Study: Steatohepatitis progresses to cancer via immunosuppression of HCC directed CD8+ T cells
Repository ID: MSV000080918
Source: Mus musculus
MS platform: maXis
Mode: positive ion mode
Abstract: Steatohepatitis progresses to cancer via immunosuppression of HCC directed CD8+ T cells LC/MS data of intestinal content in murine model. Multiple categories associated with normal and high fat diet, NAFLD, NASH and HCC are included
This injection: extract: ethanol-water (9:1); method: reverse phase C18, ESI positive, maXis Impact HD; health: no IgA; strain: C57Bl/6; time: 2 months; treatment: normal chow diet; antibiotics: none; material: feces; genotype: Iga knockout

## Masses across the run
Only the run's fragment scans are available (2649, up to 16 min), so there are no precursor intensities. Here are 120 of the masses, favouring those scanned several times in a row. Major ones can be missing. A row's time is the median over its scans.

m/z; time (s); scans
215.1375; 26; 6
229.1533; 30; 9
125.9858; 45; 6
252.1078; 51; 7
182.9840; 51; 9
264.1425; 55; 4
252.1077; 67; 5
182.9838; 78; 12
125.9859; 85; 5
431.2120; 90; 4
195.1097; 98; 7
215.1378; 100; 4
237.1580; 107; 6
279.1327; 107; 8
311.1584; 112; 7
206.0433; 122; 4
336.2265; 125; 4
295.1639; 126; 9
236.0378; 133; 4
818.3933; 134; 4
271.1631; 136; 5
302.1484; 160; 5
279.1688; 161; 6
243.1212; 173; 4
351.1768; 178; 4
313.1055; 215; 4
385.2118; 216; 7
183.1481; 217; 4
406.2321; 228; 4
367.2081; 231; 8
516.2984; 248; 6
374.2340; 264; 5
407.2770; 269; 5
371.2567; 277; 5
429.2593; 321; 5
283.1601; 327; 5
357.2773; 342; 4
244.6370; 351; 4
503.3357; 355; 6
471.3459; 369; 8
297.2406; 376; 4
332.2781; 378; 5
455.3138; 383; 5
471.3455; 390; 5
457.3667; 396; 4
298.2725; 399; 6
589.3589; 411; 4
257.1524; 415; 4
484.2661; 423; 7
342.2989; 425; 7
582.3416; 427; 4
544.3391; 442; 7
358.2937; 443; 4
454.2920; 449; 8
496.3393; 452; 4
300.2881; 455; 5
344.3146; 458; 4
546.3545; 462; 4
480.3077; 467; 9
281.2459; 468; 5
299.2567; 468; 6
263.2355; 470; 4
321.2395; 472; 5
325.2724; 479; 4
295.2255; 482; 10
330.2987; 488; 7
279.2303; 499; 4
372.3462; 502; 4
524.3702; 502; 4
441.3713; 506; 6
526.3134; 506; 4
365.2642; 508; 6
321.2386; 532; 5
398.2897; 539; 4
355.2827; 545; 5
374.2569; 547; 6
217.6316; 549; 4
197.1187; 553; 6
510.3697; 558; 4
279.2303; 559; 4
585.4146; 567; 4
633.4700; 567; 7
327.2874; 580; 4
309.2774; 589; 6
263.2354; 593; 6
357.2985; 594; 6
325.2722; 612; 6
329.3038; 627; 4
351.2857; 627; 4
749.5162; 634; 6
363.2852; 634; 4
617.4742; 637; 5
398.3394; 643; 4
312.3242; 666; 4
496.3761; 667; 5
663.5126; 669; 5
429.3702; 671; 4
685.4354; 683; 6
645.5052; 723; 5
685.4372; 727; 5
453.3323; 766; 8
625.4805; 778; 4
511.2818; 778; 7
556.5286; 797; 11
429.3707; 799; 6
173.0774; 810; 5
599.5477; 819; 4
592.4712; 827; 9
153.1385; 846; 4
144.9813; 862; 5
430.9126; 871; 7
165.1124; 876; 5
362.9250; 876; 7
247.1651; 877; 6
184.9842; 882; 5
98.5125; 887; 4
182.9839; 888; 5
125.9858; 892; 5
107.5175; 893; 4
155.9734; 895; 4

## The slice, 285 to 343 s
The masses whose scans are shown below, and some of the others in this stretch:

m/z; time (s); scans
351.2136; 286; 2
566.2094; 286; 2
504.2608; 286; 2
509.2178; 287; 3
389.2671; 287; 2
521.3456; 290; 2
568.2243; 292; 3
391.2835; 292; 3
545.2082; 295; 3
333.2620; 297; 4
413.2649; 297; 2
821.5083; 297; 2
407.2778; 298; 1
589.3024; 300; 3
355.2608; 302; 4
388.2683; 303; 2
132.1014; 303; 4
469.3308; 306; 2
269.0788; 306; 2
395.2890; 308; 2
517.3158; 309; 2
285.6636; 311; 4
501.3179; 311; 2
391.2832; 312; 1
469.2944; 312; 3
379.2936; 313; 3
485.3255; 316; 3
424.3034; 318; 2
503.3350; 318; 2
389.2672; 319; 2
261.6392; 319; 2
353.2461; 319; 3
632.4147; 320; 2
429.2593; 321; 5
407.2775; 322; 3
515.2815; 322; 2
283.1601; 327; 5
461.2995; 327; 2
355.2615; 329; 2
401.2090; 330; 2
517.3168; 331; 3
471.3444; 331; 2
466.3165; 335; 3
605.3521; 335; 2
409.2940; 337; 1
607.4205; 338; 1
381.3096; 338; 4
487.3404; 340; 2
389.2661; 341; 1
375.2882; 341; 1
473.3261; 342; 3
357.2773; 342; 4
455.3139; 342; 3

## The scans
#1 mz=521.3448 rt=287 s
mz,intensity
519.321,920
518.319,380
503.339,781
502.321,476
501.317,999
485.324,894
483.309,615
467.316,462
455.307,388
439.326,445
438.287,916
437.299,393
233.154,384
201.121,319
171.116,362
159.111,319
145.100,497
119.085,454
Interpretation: Tentative composition C30H49O7+.

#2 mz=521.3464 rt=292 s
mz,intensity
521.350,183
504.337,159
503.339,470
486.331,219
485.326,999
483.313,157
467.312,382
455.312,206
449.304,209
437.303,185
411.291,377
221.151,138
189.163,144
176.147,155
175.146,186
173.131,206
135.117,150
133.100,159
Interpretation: Tentatively Platicodigenin, CC1(C)CCC2(C(=O)O)C(O)CC3(C)C(=CCC4C5(C)CC(O)C(O)C(CO)(CO)C5CCC43C)C2C1 (C30H48O7, [M+H]+).
Chance of each structure for C30H48O7 [M+H]+:
- 0.52 Platicodigenin, CC1(C)CCC2(C(=O)O)C(O)CC3(C)C(=CCC4C5(C)CC(O)C(O)C(CO)(CO)C5CCC43C)C2C1
- 0.04 CC1CCC23CCC4(C)C5(C)CCC6C(C)(CC(O)C(O)C6(CO)CO)C5CC(O)C4(OC2=O)C3C1C
- 0.03 CC1CCC2(C(=O)O)CCC3(C)C(=CCC4C3(C)CC(O)C3(O)C(C)(CO)C(O)C(O)CC43C)C2C1C
- 0.41 something else
Assigned peaks:
- 133.100 = C10H13+
- 135.117 = C10H15+
- 173.131 = C13H17+
- 175.146 = C13H19+
- 189.163 = C14H21+
- 221.151 = C14H21O2+
- 411.291 = C27H39O3+
- 437.303 = C29H41O3+
- 449.304 = C30H41O3+
- 455.312 = C29H43O4+
- 467.312 = C30H43O4+
- 485.326 = C30H45O5+
- 503.339 = C30H47O6+
- 521.350 = C30H49O7+ precursor

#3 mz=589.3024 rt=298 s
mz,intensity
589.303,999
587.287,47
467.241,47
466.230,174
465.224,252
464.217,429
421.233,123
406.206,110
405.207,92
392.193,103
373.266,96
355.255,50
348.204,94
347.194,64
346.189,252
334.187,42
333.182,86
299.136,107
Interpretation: Ion C33H41N4O6+, likely [M+H]+ of C33H40N4O6; structure open.
Chance of each structure for C33H40N4O6 [M+H]+:
- 0.13 CC=C1C(=CC2=NC(=Cc3[nH]c(CC4NC(=O)C(CC)=C4C)c(C)c3CCC(=O)O)C(CCC(=O)O)=C2C)NC(=O)C1C (in silico)
- 0.87 something else
Assigned peaks:
- 346.189 = C22H24N3O+
- 348.204 = C22H26N3O+
- 392.193 = C23H26N3O3+
- 465.224 = C28H33O6+
- 466.230 = C26H32N3O5+
- 589.303 = C33H41N4O6+ precursor

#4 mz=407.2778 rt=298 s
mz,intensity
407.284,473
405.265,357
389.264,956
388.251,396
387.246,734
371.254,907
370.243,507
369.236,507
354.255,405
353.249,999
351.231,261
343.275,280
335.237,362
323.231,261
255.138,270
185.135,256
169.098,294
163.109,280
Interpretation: Composition C24H39O5+; not identified further.

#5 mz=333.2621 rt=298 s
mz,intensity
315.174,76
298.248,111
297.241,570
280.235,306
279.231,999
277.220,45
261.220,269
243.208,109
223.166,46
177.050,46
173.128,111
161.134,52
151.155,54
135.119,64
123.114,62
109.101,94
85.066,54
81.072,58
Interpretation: Ion C18H37O5+, likely [M+H]+ of C18H36O5; structure open.
Assigned peaks:
- 85.066 = C5H9O+
- 109.101 = C8H13+
- 243.208 = C18H27+
- 261.220 = C18H29O+
- 279.231 = C18H31O2+
- 297.241 = C18H33O3+

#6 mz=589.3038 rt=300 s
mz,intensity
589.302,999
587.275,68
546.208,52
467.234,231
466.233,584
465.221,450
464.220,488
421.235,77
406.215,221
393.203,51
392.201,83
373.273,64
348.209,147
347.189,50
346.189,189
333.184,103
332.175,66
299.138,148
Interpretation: Ion C33H41N4O6+, likely [M+H]+ of C33H40N4O6; structure open.
Chance of each structure for C33H40N4O6 [M+H]+:
- 0.13 CC=C1C(=CC2=NC(=Cc3[nH]c(CC4NC(=O)C(CC)=C4C)c(C)c3CCC(=O)O)C(CCC(=O)O)=C2C)NC(=O)C1C (in silico)
- 0.87 something else
Assigned peaks:
- 332.175 = C21H22N3O+
- 333.184 = C23H25O2+
- 346.189 = C22H24N3O+
- 347.189 = C14H27N4O6+
- 348.209 = C15H30N3O6+
- 406.215 = C29H28NO+
- 465.221 = C28H33O6+
- 589.302 = C33H41N4O6+ precursor

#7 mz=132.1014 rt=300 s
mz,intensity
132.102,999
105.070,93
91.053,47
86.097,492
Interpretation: Ion C6H14NO2+, likely [M+H]+ of C6H13NO2; structure open.
Assigned peaks:
- 86.097 = C5H12N+
- 132.102 = C6H14NO2+ precursor

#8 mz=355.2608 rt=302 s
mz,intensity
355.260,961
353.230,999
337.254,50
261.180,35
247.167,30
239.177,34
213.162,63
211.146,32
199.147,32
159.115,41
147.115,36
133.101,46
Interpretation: Composition C24H35O2+; not identified further. A better scan would help confirm this.

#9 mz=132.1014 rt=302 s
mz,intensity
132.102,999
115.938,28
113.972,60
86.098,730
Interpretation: Composition C6H14NO2+; not identified further.

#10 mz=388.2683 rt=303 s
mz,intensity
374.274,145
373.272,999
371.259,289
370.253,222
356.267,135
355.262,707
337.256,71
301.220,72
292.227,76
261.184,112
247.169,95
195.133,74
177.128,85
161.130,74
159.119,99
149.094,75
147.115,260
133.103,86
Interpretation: Tentative composition C20H38NO6+. A better scan would help confirm this. Some main peaks are unassigned, so the spectrum may be mixed.

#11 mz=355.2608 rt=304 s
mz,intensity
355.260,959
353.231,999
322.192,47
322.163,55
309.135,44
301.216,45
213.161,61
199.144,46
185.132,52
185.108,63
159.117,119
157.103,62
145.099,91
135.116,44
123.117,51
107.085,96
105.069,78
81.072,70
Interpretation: Tentative composition C24H35O2+.

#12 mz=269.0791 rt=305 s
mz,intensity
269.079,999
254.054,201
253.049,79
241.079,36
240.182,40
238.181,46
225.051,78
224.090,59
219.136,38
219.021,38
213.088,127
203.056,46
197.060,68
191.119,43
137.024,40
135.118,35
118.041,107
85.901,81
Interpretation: Ion C16H13O4+, likely [M+H]+ of C16H12O4; structure open. Likely class: Isoflavonoids.
Chance of each structure for C16H12O4 [M+H]+:
- 0.13 isoformononetin, COc1ccc2c(=O)c(-c3ccc(O)cc3)coc2c1
- 0.10 Formononetin, COc1ccc(-c2coc3cc(O)ccc3c2=O)cc1
- 0.04 6-hydroxy-3-(4-methoxyphenyl)chromen-4-one, COc1ccc(-c2coc3ccc(O)cc3c2=O)cc1
- 0.73 something else
Assigned peaks:
- 197.060 = C13H9O2+
- 213.088 = C14H13O2+
- 225.051 = C14H9O3+
- 253.049 = C15H9O4+
- 269.079 = C16H13O4+ precursor

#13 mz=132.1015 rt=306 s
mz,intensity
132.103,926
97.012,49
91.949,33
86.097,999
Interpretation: Ion C6H14NO2+, likely [M+H]+ of C6H13NO2; structure open.
Chance of each structure for C6H13NO2 [M+H]+:
- 0.30 Isoleucine, CCC(C)C(N)C(=O)O
- 0.05 Leucine, CC(C)CC(N)C(=O)O
- 0.65 something else
Assigned peaks:
- 86.097 = C5H12N+
- 132.103 = C6H14NO2+ precursor

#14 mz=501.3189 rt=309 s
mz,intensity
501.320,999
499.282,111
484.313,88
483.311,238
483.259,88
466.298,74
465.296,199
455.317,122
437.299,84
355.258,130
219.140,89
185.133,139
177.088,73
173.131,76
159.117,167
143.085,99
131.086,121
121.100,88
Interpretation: Composition C30H45O6+; not identified further.
Assigned peaks:
- 121.100 = C9H13+
- 131.086 = C10H11+
- 143.085 = C11H11+
- 159.117 = C12H15+
- 173.131 = C13H17+
- 185.133 = C14H17+
- 355.258 = C24H35O2+
- 437.299 = C29H41O3+
- 455.317 = C29H43O4+
- 465.296 = C30H41O4+
- 483.311 = C30H43O5+
- 501.320 = C30H45O6+ precursor

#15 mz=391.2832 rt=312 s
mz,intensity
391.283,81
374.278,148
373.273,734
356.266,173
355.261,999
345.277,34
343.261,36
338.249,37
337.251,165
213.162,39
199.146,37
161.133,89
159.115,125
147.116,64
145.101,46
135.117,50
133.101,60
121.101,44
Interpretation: Composition C24H39O4+; not identified further. Likely class: Steroids and steroid derivatives.
Assigned peaks:
- 121.101 = C9H13+
- 133.101 = C10H13+
- 135.117 = C10H15+
- 145.101 = C11H13+
- 147.116 = C11H15+
- 159.115 = C12H15+
- 161.133 = C12H17+
- 337.251 = C24H33O+
- 355.261 = C24H35O2+
- 373.273 = C24H37O3+
- 391.283 = C24H39O4+ precursor

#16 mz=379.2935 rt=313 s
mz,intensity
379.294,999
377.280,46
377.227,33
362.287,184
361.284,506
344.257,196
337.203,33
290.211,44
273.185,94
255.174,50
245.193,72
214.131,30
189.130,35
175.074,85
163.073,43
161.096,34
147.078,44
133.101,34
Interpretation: Ion C22H39N2O3+, likely [M+H]+ of C22H38N2O3; structure open.
Assigned peaks:
- 133.101 = C10H13+
- 147.078 = C10H11O+
- 161.096 = C11H13O+
- 175.074 = C11H11O2+
- 290.211 = C18H28NO2+
- 344.257 = C22H34NO2+
- 361.284 = C22H37N2O2+
- 379.294 = C22H39N2O3+ precursor

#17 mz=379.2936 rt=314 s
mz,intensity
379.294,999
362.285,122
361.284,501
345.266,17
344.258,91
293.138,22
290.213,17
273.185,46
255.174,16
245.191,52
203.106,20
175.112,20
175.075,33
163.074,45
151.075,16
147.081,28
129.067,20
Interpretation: Ion C22H39N2O3+, likely [M+H]+ of C22H38N2O3; structure open.
Assigned peaks:
- 163.074 = C10H11O2+
- 175.075 = C11H11O2+
- 245.191 = C17H25O+
- 344.258 = C22H34NO2+
- 361.284 = C22H37N2O2+
- 379.294 = C22H39N2O3+ precursor

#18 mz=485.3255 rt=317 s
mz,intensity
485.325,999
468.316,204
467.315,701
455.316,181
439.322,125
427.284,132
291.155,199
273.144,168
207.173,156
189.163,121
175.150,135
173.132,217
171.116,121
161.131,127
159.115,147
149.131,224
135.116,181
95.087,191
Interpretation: Composition C30H45O5+; not identified further.
Assigned peaks:
- 95.087 = C7H11+
- 135.116 = C10H15+
- 149.131 = C11H17+
- 159.115 = C12H15+
- 161.131 = C12H17+
- 171.116 = C13H15+
- 173.132 = C13H17+
- 189.163 = C14H21+
- 207.173 = C14H23O+
- 291.155 = C17H23O4+
- 427.284 = C27H39O4+
- 439.322 = C29H43O3+
- 455.316 = C29H43O4+
- 467.315 = C30H43O4+
- 485.325 = C30H45O5+ precursor

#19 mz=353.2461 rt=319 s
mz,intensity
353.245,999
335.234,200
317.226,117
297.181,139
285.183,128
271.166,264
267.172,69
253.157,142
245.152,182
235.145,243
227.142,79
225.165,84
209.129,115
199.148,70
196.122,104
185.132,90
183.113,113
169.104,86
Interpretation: Composition C24H33O2+; not identified further. Likely class: Steroids and steroid derivatives. May be an in-source fragment.
Assigned peaks:
- 185.132 = C14H17+
- 199.148 = C15H19+
- 209.129 = C16H17+
- 227.142 = C16H19O+
- 235.145 = C18H19+
- 245.152 = C16H21O2+
- 253.157 = C18H21O+
- 267.172 = C19H23O+
- 271.166 = C18H23O2+
- 285.183 = C19H25O2+
- 297.181 = C20H25O2+
- 317.226 = C24H29+
- 335.234 = C24H31O+
- 353.245 = C24H33O2+ precursor

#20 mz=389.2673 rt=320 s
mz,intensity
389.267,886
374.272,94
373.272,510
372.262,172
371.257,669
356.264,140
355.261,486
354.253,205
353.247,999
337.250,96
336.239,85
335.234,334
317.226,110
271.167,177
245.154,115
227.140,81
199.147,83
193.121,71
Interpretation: Composition C24H37O4+; not identified further.
Assigned peaks:
- 193.121 = C12H17O2+
- 199.147 = C15H19+
- 227.140 = C16H19O+
- 245.154 = C16H21O2+
- 271.167 = C18H23O2+
- 317.226 = C24H29+
- 335.234 = C24H31O+
- 353.247 = C24H33O2+
- 371.257 = C24H35O3+
- 389.267 = C24H37O4+ precursor

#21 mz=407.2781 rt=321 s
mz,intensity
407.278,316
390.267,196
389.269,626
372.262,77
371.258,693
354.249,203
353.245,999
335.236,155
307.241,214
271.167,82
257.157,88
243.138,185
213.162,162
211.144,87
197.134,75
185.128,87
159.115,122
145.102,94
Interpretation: [M+H]+ of C24H38O5. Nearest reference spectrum 3-alpha-7-beta-12-keto, CC(CCC(=O)O)C1CCC2C3C(O)CC4CC(O)CCC4(C)C3CC(=O)C12C; the fit is partial, so an isomer is as likely.
Assigned peaks:
- 145.102 = C11H13+
- 159.115 = C12H15+
- 213.162 = C16H21+
- 307.241 = C23H31+
- 335.236 = C24H31O+
- 353.245 = C24H33O2+
- 371.258 = C24H35O3+
- 389.269 = C24H37O4+
- 407.278 = C24H39O5+ precursor

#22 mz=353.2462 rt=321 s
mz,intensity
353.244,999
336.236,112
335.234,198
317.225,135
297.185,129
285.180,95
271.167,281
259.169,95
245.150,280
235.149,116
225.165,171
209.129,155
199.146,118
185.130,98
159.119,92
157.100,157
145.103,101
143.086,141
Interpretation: Composition C24H33O2+; not identified further. May be an in-source fragment.
Assigned peaks:
- 143.086 = C11H11+
- 157.100 = C12H13+
- 185.130 = C14H17+
- 199.146 = C15H19+
- 225.165 = C17H21+
- 235.149 = C18H19+
- 245.150 = C16H21O2+
- 259.169 = C17H23O2+
- 271.167 = C18H23O2+
- 297.185 = C20H25O2+
- 317.225 = C24H29+
- 335.234 = C24H31O+
- 353.244 = C24H33O2+ precursor

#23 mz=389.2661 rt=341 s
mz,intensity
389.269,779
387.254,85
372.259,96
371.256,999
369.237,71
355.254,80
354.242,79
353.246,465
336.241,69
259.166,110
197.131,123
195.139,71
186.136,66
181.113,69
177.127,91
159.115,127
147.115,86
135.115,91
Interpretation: Tentative composition C24H37O4+. May be an in-source fragment.
Assigned peaks:
- 135.115 = C10H15+
- 147.115 = C11H15+
- 159.115 = C12H15+
- 177.127 = C12H17O+
- 197.131 = C15H17+
- 259.166 = C17H23O2+
- 353.246 = C24H33O2+
- 371.256 = C24H35O3+
- 389.269 = C24H37O4+ precursor

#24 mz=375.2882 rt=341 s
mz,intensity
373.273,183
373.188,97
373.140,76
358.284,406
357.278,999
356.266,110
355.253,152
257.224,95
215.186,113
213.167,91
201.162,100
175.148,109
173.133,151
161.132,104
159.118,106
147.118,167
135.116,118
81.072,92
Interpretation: Composition C24H39O3+; not identified further. Likely class: Steroids and steroid derivatives.
Assigned peaks:
- 135.116 = C10H15+
- 161.132 = C12H17+
- 173.133 = C13H17+
- 175.148 = C13H19+
- 201.162 = C15H21+
- 257.224 = C19H29+
- 357.278 = C24H37O2+

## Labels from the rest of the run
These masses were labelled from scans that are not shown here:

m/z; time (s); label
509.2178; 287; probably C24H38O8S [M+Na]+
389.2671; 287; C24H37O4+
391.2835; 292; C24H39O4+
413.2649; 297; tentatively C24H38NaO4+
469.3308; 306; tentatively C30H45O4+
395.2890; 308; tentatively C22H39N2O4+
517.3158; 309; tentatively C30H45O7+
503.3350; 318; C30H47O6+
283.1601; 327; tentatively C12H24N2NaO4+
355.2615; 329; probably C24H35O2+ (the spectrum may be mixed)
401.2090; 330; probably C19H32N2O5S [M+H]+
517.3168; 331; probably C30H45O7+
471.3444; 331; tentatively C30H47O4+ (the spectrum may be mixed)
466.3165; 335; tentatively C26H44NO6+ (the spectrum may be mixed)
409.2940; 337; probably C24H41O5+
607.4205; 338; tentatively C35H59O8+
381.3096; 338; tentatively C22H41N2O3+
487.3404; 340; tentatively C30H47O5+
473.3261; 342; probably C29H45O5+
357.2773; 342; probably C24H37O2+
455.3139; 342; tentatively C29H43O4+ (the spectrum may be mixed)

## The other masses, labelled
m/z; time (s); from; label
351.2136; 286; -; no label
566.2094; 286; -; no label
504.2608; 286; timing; probably [M+NH4]+ of the molecule that gives 509.2178 (C24H38O8S)
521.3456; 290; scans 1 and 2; tentatively Platicodigenin, C30H48O7 [M+H]+
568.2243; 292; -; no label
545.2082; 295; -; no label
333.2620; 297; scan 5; probably C18H36O5 [M+H]+
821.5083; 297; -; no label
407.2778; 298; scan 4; probably C24H39O5+
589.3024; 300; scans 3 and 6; probably C33H40N4O6 [M+H]+
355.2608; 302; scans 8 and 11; probably C24H35O2+
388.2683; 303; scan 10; tentatively C20H38NO6+ (the spectrum may be mixed)
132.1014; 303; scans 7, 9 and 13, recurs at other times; probably C6H13NO2 [M+H]+ (perhaps background, or a peak's tail)
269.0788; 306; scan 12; probably C16H12O4 [M+H]+
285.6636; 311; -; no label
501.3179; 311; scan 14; C30H45O6+
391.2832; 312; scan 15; C24H39O4+
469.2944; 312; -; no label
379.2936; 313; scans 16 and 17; probably C22H38N2O3 [M+H]+
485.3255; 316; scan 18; C30H45O5+
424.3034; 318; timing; probably [M+NH4]+ of the molecule that gives 407.2775 (tentatively 3-alpha-7-beta-12-keto or an isomer)
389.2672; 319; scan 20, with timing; probably [M+H-H2O]+ of the molecule that gives 407.2775 (tentatively 3-alpha-7-beta-12-keto or an isomer)
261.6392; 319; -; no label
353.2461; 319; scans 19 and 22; C24H33O2+
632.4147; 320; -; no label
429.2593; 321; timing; probably [M+Na]+ of the molecule that gives 407.2775 (tentatively 3-alpha-7-beta-12-keto or an isomer)
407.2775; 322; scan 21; tentatively 3-alpha-7-beta-12-keto or an isomer, C24H38O5 [M+H]+
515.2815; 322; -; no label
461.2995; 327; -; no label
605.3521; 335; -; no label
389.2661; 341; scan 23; tentatively C24H37O4+
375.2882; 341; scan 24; C24H39O3+

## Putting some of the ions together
- At 287 s, 2 masses probably come from one molecule, C24H38O8S: 509.2178 [M+Na]+ and 504.2608 [M+NH4]+.
- At 322 s, 4 masses probably come from one molecule, tentatively 3-alpha-7-beta-12-keto or an isomer (C24H38O5): 407.2775 [M+H]+, 429.2593 [M+Na]+, 424.3034 [M+NH4]+ and 389.2672 [M+H-H2O]+.